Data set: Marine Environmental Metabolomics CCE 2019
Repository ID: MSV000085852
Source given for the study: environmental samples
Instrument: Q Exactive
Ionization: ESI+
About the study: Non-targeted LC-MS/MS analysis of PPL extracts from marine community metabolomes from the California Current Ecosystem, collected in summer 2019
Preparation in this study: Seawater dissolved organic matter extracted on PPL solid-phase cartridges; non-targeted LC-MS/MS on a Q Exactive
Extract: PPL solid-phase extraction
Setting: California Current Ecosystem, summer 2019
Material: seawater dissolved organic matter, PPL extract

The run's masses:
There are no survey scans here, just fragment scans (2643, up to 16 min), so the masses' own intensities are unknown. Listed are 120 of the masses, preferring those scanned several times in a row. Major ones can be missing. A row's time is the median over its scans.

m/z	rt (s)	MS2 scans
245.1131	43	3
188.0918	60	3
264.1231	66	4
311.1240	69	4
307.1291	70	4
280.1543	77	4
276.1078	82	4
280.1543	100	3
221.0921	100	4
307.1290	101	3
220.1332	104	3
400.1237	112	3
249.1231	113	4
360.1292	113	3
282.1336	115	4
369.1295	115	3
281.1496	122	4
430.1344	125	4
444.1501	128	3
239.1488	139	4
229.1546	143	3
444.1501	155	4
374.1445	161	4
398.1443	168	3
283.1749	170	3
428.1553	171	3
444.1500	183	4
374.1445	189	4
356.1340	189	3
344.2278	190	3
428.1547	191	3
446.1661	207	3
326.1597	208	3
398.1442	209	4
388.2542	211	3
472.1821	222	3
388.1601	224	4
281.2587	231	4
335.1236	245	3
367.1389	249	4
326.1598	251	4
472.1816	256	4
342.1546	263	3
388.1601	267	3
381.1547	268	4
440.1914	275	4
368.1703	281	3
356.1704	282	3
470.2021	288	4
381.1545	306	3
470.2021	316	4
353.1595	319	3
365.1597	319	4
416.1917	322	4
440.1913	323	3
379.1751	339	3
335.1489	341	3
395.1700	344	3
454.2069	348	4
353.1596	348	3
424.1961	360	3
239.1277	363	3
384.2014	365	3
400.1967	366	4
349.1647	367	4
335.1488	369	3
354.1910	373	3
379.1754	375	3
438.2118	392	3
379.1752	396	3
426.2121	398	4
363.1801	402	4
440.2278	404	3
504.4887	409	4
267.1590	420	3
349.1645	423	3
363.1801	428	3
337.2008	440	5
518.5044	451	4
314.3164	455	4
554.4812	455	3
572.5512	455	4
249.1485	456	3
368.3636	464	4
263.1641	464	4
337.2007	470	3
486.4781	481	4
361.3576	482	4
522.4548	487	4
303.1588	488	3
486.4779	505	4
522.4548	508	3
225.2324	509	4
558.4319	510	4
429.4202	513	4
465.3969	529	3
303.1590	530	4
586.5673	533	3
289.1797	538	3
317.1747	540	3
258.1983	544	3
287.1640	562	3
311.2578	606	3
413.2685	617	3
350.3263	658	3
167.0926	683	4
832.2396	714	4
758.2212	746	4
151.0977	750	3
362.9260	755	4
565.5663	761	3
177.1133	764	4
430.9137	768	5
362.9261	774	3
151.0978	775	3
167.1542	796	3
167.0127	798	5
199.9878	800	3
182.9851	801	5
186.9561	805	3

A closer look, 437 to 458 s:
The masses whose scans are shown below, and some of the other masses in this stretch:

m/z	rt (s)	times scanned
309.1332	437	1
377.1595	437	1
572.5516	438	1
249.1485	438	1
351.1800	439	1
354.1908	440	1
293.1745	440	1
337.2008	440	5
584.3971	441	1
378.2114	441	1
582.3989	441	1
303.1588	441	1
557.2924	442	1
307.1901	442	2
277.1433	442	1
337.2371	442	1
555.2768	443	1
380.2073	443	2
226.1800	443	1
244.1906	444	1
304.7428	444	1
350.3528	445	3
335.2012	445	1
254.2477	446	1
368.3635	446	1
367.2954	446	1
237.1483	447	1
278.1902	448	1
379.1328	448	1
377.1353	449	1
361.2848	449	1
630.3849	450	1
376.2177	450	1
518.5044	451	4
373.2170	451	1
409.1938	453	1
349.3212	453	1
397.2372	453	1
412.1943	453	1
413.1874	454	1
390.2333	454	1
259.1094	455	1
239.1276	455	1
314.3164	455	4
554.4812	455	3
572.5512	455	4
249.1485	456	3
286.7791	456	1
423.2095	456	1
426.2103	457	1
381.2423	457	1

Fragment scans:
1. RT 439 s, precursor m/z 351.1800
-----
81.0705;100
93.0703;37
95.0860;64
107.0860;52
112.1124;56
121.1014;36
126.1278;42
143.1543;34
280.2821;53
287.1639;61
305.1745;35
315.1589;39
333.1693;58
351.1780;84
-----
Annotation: Mass differences fit 2 H2O to 315.1589, CH2O2 to 305.1745, CH2O2 + H2O to 287.1639. Fragments with one fitting formula: 143.1543 C8H19N2+, 126.1278 C8H16N+, 112.1124 C7H14N+, 107.0860 C8H11+, 95.0860 C7H11+, 93.0703 C7H9+, 81.0705 C6H9+.

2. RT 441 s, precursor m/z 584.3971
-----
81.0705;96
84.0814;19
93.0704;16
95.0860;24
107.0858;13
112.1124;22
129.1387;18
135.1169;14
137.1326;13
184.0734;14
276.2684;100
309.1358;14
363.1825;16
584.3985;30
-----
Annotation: Fragments with one fitting formula: 137.1326 C10H17+, 135.1169 C10H15+, 129.1387 C7H17N2+, 112.1124 C7H14N+, 107.0858 C8H11+, 95.0860 C7H11+, 93.0704 C7H9+, 84.0814 C5H10N+, 81.0705 C6H9+.

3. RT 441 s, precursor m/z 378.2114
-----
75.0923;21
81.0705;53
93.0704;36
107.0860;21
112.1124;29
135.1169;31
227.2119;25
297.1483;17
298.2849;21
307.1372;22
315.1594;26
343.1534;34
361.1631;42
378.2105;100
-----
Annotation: Fragments with one fitting formula: 135.1169 C10H15+, 112.1124 C7H14N+, 107.0860 C8H11+, 93.0704 C7H9+, 81.0705 C6H9+, 75.0923 C3H11N2+.

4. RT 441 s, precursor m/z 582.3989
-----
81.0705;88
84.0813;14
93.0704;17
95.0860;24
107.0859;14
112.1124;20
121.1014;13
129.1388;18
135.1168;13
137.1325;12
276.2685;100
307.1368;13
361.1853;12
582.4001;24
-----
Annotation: Fragments with one fitting formula: 137.1325 C10H17+, 135.1168 C10H15+, 129.1388 C7H17N2+, 112.1124 C7H14N+, 107.0859 C8H11+, 95.0860 C7H11+, 93.0704 C7H9+, 84.0813 C5H10N+, 81.0705 C6H9+.

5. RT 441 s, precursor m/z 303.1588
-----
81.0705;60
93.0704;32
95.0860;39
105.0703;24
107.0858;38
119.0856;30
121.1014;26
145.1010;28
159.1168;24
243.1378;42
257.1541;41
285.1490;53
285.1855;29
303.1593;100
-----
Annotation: Mass differences fit H2O to 285.1490, CH2O2 to 257.1541, C2H4O2 to 243.1378. Fragments with one fitting formula: 159.1168 C12H15+, 119.0856 C9H11+, 107.0858 C8H11+, 105.0703 C8H9+, 95.0860 C7H11+, 93.0704 C7H9+, 81.0705 C6H9+.

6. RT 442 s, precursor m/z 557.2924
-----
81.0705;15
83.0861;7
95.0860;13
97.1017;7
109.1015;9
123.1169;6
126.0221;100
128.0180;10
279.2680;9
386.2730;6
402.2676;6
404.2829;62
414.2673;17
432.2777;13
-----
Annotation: Ion C24H49N2O8S2+, likely [M+H]+ of C24H48N2O8S2; structure open. Confidence 0.78.
Fragment ions: 81.0705 C6H9+; 83.0861 C6H11+; 95.0860 C7H11+; 97.1017 C7H13+; 109.1015 C8H13+; 123.1169 C9H15+; 126.0221 C2H8NO3S+; 386.2730 C21H40NO3S+; 402.2676 C21H40NO4S+; 404.2829 C21H42NO4S+; 414.2673 C22H40NO4S+
Ranked candidates for C24H48N2O8S2 [M+H]+: O=C(CCCCCCCCCCCCCCCCCCC(=O)NCCS(=O)(=O)O)NCCS(=O)(=O)O (in silico), p=0.10; none of these, p=0.90

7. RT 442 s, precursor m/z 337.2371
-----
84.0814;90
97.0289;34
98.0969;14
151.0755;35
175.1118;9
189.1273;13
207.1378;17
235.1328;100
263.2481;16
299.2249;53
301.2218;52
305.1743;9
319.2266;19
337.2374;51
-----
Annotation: Mass differences fit H2O to 319.2266. Fragments with one fitting formula: 98.0969 C6H12N+, 97.0289 C5H5O2+, 84.0814 C5H10N+.

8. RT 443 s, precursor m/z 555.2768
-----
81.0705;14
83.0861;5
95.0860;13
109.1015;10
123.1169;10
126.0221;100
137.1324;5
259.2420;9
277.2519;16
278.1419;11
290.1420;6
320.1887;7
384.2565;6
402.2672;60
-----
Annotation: Ion C24H47N2O8S2+, likely [M+H]+ of C24H46N2O8S2; structure open. Confidence 0.76.
Fragment ions: 81.0705 C6H9+; 83.0861 C6H11+; 95.0860 C7H11+; 109.1015 C8H13+; 123.1169 C9H15+; 126.0221 C2H8NO3S+; 137.1324 C10H17+; 259.2420 C19H31+

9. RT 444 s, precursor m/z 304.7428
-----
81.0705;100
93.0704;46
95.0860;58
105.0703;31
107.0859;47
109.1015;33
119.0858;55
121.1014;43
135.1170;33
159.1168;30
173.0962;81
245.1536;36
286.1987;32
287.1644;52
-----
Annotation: Fragments with one fitting formula: 95.0860 C7H11+, 93.0704 C7H9+, 81.0705 C6H9+.

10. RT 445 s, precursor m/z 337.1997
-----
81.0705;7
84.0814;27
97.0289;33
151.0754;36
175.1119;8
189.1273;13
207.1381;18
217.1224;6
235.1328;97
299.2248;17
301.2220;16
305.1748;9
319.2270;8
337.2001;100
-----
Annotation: Fragments with one fitting formula: 97.0289 C5H5O2+, 84.0814 C5H10N+, 81.0705 C6H9+.

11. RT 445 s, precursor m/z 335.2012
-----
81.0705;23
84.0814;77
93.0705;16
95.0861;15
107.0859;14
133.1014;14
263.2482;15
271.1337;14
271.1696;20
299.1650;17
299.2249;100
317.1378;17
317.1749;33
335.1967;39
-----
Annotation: Mass differences fit HCl to 299.2249. Fragments with one fitting formula: 107.0859 C8H11+, 95.0861 C7H11+, 93.0705 C7H9+, 84.0814 C5H10N+, 81.0705 C6H9+.

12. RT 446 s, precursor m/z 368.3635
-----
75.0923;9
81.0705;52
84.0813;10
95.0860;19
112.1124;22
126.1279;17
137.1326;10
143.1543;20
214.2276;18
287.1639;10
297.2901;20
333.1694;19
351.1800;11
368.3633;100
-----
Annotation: Ion formula C22H46N3O+; adduct and structure open. This ion alone may not settle the call. Confidence 0.93.
Fragment ions: 75.0923 C3H11N2+; 81.0705 C6H9+; 84.0813 C5H10N+; 95.0860 C7H11+; 112.1124 C7H14N+; 126.1279 C8H16N+; 137.1326 C10H17+; 143.1543 C8H19N2+; 214.2276 C12H28N3+; 297.2901 C18H37N2O+; 368.3633 C22H46N3O+ precursor

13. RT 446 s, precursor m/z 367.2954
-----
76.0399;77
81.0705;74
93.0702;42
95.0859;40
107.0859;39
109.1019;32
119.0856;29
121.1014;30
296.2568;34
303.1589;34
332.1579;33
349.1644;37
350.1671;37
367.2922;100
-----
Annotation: Fragments with one fitting formula: 119.0856 C9H11+, 109.1019 C8H13+, 107.0859 C8H11+, 95.0859 C7H11+, 93.0702 C7H9+, 81.0705 C6H9+, 76.0399 C2H6NO2+. Tentative formulas, best first: C21H39N2O3+, score 0.40.

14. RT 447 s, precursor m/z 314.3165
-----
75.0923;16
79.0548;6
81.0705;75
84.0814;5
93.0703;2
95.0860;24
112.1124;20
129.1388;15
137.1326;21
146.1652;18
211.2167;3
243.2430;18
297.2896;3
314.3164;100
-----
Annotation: Ion C18H40N3O+, likely [M+H]+ of C18H39N3O; structure open. Confidence 0.82.
Fragment ions: 75.0923 C3H11N2+; 79.0548 C6H7+; 81.0705 C6H9+; 84.0814 C5H10N+; 95.0860 C7H11+; 112.1124 C7H14N+; 129.1388 C7H17N2+; 137.1326 C10H17+; 146.1652 C7H20N3+; 243.2430 C14H31N2O+; 314.3164 C18H40N3O+ precursor

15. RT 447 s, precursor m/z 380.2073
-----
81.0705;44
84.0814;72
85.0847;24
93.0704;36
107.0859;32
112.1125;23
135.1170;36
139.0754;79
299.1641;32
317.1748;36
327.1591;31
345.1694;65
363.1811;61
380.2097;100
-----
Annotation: Ion formula C20H30NO6+; adduct and structure open. Confidence 1.00.
Fragment ions: 81.0705 C6H9+; 93.0704 C7H9+; 107.0859 C8H11+; 135.1170 C10H15+; 139.0754 C8H11O2+; 299.1641 C19H23O3+; 317.1748 C19H25O4+; 327.1591 C20H23O4+; 363.1811 C20H27O6+; 380.2097 C20H30NO6+ precursor

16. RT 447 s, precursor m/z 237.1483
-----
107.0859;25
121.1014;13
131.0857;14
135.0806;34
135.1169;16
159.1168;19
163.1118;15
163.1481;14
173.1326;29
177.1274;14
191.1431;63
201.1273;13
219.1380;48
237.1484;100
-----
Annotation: Ion C14H21O3+, likely [M+H]+ of C14H20O3; structure open. Confidence 0.80.
Fragment ions: 107.0859 C8H11+; 131.0857 C10H11+; 135.0806 C9H11O+; 135.1169 C10H15+; 159.1168 C12H15+; 163.1118 C11H15O+; 163.1481 C12H19+; 173.1326 C13H17+; 177.1274 C12H17O+; 191.1431 C13H19O+; 201.1273 C14H17O+; 219.1380 C14H19O2+; 237.1484 C14H21O3+ precursor

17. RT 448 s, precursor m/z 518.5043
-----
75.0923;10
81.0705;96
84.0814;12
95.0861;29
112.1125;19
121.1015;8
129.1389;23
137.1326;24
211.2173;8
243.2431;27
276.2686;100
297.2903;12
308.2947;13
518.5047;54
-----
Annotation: Fragments with one fitting formula: 137.1326 C10H17+, 129.1389 C7H17N2+, 112.1125 C7H14N+, 95.0861 C7H11+, 84.0814 C5H10N+, 81.0705 C6H9+, 75.0923 C3H11N2+. Tentative formulas, best first: C33H64N3O+, score 0.22.

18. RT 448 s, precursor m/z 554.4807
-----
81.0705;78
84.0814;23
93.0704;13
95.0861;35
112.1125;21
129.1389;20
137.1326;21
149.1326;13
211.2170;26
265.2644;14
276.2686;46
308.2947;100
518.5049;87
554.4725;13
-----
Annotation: Mass differences fit HCl to 518.5049. Fragments with one fitting formula: 149.1326 C11H17+, 137.1326 C10H17+, 129.1389 C7H17N2+, 112.1125 C7H14N+, 95.0861 C7H11+, 93.0704 C7H9+, 84.0814 C5H10N+, 81.0705 C6H9+.

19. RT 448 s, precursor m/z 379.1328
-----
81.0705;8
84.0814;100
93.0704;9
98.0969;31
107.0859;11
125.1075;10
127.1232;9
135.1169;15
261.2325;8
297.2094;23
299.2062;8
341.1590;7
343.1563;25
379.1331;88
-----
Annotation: Mass differences fit HCl to 343.1563. Fragments with one fitting formula: 135.1169 C10H15+, 127.1232 C7H15N2+, 125.1075 C7H13N2+, 107.0859 C8H11+, 98.0969 C6H12N+, 93.0704 C7H9+, 84.0814 C5H10N+, 81.0705 C6H9+.

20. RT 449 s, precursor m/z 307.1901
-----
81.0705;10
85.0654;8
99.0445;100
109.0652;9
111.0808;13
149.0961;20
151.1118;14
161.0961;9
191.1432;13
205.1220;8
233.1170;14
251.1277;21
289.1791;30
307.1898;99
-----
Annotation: Ion formula C18H27O4+; adduct and structure open. Confidence 1.00.
Fragment ions: 81.0705 C6H9+; 85.0654 C5H9O+; 99.0445 C5H7O2+; 109.0652 C7H9O+; 111.0808 C7H11O+; 149.0961 C10H13O+; 151.1118 C10H15O+; 161.0961 C11H13O+; 191.1432 C13H19O+; 205.1220 C13H17O2+; 233.1170 C14H17O3+; 251.1277 C14H19O4+; 307.1898 C18H27O4+ precursor

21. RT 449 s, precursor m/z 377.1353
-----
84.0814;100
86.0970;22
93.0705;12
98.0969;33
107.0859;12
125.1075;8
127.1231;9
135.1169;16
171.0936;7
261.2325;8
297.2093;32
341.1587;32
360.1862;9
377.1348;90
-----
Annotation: Mass differences fit HCl to 341.1587. Fragments with one fitting formula: 135.1169 C10H15+, 127.1231 C7H15N2+, 125.1075 C7H13N2+, 107.0859 C8H11+, 98.0969 C6H12N+, 93.0705 C7H9+, 86.0970 C5H12N+, 84.0814 C5H10N+.

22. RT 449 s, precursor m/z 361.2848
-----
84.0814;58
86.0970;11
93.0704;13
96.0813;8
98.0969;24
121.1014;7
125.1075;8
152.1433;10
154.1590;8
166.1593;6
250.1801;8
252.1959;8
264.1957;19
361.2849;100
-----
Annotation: Tentative composition C22H37N2O2+. This ion alone may not settle the call. Confidence 0.77.
Fragment ions: 84.0814 C5H10N+; 86.0970 C5H12N+; 93.0704 C7H9+; 96.0813 C6H10N+; 98.0969 C6H12N+; 125.1075 C7H13N2+; 152.1433 C10H18N+; 154.1590 C10H20N+; 166.1593 C11H20N+; 250.1801 C15H24NO2+; 252.1959 C15H26NO2+; 264.1957 C16H26NO2+; 361.2849 C22H37N2O2+ precursor

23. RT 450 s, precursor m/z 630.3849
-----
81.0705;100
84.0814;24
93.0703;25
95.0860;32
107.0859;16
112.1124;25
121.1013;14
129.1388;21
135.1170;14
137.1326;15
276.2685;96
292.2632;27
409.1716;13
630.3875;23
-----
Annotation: Fragments with one fitting formula: 137.1326 C10H17+, 135.1170 C10H15+, 129.1388 C7H17N2+, 112.1124 C7H14N+, 107.0859 C8H11+, 95.0860 C7H11+, 93.0703 C7H9+, 84.0814 C5H10N+, 81.0705 C6H9+.

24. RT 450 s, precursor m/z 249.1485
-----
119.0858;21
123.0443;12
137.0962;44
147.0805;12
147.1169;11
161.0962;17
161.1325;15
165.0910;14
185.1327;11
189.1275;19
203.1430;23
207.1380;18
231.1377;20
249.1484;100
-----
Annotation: Ion C15H21O3+, likely [M+H]+ of C15H20O3; structure open. Confidence 0.79.
Fragment ions: 119.0858 C9H11+; 123.0443 C7H7O2+; 137.0962 C9H13O+; 147.0805 C10H11O+; 147.1169 C11H15+; 161.0962 C11H13O+; 161.1325 C12H17+; 165.0910 C10H13O2+; 185.1327 C14H17+; 189.1275 C13H17O+; 203.1430 C14H19O+; 207.1380 C13H19O2+; 231.1377 C15H19O2+; 249.1484 C15H21O3+ precursor

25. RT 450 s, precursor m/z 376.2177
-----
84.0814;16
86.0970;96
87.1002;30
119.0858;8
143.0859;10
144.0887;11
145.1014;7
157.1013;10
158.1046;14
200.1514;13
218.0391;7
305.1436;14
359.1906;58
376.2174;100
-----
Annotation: Fragments with one fitting formula: 157.1013 C12H13+, 143.0859 C11H11+, 119.0858 C9H11+, 86.0970 C5H12N+, 84.0814 C5H10N+.

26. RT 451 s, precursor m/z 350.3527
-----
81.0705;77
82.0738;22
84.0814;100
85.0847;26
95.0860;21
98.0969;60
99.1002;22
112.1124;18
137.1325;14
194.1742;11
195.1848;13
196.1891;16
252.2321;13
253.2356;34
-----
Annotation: Tentatively CC(C)=CCCC(C)=CCCC(C)=CCNCCCNCCCCN or a related isomer (C22H43N3, [M+H]+). A better scan would help confirm this. Confidence 0.51.
Fragment ions: 81.0705 C6H9+; 84.0814 C5H10N+; 95.0860 C7H11+; 98.0969 C6H12N+; 112.1124 C7H14N+; 137.1325 C10H17+

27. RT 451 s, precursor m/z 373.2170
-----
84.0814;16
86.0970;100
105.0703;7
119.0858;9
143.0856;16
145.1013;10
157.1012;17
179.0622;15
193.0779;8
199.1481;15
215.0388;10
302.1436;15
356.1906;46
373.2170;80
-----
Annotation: Mass differences fit NH3 to 356.1906. Fragments with one fitting formula: 157.1012 C12H13+, 143.0856 C11H11+, 119.0858 C9H11+, 105.0703 C8H9+, 86.0970 C5H12N+, 84.0814 C5H10N+.

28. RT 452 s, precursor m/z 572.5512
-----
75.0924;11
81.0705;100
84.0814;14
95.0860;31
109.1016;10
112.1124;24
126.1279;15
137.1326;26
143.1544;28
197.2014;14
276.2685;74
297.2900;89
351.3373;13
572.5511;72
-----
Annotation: Fragments with one fitting formula: 143.1544 C8H19N2+, 137.1326 C10H17+, 126.1279 C8H16N+, 112.1124 C7H14N+, 109.1016 C8H13+, 95.0860 C7H11+, 84.0814 C5H10N+, 81.0705 C6H9+, 75.0924 C3H11N2+.

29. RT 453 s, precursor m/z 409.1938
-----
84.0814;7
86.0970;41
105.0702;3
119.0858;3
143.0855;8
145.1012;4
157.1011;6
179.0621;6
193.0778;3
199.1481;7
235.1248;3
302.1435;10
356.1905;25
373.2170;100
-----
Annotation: Fragments with one fitting formula: 157.1011 C12H13+, 143.0855 C11H11+, 86.0970 C5H12N+, 84.0814 C5H10N+.

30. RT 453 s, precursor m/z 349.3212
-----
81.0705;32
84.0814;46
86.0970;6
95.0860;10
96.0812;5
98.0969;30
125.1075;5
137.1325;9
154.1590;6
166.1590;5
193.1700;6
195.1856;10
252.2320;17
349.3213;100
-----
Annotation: Tentative composition C22H41N2O+. This spectrum alone may not be enough to confirm it. Confidence 0.68.
Fragment ions: 81.0705 C6H9+; 84.0814 C5H10N+; 86.0970 C5H12N+; 95.0860 C7H11+; 96.0812 C6H10N+; 98.0969 C6H12N+; 125.1075 C7H13N2+; 137.1325 C10H17+; 154.1590 C10H20N+; 166.1590 C11H20N+; 193.1700 C12H21N2+; 195.1856 C12H23N2+; 252.2320 C16H30NO+; 349.3213 C22H41N2O+ precursor

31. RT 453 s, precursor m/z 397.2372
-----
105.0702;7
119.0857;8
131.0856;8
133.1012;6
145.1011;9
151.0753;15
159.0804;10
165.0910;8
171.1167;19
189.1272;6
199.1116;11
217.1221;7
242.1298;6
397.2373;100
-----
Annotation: Ion C25H33O4+, likely [M+H]+ of C25H32O4; structure open. Confidence 0.83.
Fragment ions: 105.0702 C8H9+; 119.0857 C9H11+; 131.0856 C10H11+; 151.0753 C9H11O2+; 159.0804 C11H11O+; 165.0910 C10H13O2+; 171.1167 C13H15+; 189.1272 C13H17O+; 199.1116 C14H15O+; 217.1221 C14H17O2+; 397.2373 C25H33O4+ precursor

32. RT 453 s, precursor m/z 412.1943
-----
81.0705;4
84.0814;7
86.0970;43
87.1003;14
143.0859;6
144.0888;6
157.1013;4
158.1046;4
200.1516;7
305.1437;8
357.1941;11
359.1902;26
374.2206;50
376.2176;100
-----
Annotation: Fragments with one fitting formula: 143.0859 C11H11+, 86.0970 C5H12N+, 84.0814 C5H10N+.

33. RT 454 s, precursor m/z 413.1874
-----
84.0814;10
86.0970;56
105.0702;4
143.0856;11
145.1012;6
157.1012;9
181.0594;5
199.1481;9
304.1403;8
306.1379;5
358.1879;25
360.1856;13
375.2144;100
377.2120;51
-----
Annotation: Mass differences fit HCl to 377.2120. Fragments with one fitting formula: 157.1012 C12H13+, 143.0856 C11H11+, 86.0970 C5H12N+, 84.0814 C5H10N+.

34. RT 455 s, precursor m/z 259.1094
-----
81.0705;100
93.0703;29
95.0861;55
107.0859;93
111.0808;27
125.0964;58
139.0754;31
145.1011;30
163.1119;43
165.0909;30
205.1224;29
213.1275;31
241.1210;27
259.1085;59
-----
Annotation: Fragments with one fitting formula: 163.1119 C11H15O+, 125.0964 C8H13O+, 111.0808 C7H11O+, 107.0859 C8H11+, 95.0861 C7H11+, 93.0703 C7H9+, 81.0705 C6H9+.

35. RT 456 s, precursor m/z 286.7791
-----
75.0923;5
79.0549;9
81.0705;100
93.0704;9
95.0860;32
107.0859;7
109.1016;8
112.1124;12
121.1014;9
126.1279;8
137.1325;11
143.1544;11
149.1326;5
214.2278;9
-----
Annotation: Fragments with one fitting formula: 81.0705 C6H9+, 79.0549 C6H7+, 75.0923 C3H11N2+.

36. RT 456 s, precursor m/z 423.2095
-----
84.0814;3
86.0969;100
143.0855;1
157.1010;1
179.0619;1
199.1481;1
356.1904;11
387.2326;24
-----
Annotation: Fragments with one fitting formula: 86.0969 C5H12N+. Tentative formulas, best first: C25H31N2O2S+, score 0.34.

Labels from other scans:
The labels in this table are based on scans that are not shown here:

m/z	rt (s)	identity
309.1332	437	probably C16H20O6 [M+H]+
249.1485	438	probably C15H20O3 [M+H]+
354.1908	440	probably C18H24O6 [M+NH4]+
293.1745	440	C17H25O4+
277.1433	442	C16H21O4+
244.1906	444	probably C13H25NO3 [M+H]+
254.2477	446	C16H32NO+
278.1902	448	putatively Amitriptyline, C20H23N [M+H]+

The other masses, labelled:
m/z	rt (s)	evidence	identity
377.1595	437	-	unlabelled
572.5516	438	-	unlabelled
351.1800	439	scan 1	unlabelled
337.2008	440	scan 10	unlabelled
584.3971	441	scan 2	unlabelled
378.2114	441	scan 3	unlabelled
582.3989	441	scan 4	unlabelled
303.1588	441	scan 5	unlabelled
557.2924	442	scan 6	probably C24H48N2O8S2 [M+H]+
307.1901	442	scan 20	C18H27O4+
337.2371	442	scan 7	unlabelled
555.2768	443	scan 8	probably C24H46N2O8S2 [M+H]+
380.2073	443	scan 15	C20H30NO6+
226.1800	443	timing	probably [M+H-H2O]+ of the molecule that gives 244.1906 (C13H25NO3)
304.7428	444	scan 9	unlabelled
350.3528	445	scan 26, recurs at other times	tentatively CC(C)=CCCC(C)=CCCC(C)=CCNCCCNCCCCN or an isomer, C22H43N3 [M+H]+ (perhaps background, or a peak's tail)
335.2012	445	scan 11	unlabelled
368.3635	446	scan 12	probably C22H46N3O+
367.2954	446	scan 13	unlabelled
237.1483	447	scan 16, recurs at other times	probably C14H20O3 [M+H]+ (perhaps background, or a peak's tail)
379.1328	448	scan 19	unlabelled
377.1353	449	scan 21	unlabelled
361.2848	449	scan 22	tentatively C22H37N2O2+
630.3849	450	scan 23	unlabelled
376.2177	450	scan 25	unlabelled
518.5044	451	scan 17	unlabelled
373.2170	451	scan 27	unlabelled
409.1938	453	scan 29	unlabelled
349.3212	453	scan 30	tentatively C22H41N2O+
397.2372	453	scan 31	probably C25H32O4 [M+H]+
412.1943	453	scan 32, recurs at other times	unlabelled (perhaps background, or a peak's tail)
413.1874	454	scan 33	unlabelled
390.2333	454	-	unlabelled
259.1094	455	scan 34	unlabelled
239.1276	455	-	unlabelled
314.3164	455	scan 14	probably C18H39N3O [M+H]+
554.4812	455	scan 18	unlabelled
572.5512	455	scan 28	unlabelled
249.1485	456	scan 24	probably C15H20O3 [M+H]+
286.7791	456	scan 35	unlabelled
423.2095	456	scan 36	unlabelled
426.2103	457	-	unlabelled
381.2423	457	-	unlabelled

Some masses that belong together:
- At 444 s, 2 masses probably come from one molecule, C13H25NO3: 244.1906 [M+H]+ and 226.1800 [M+H-H2O]+.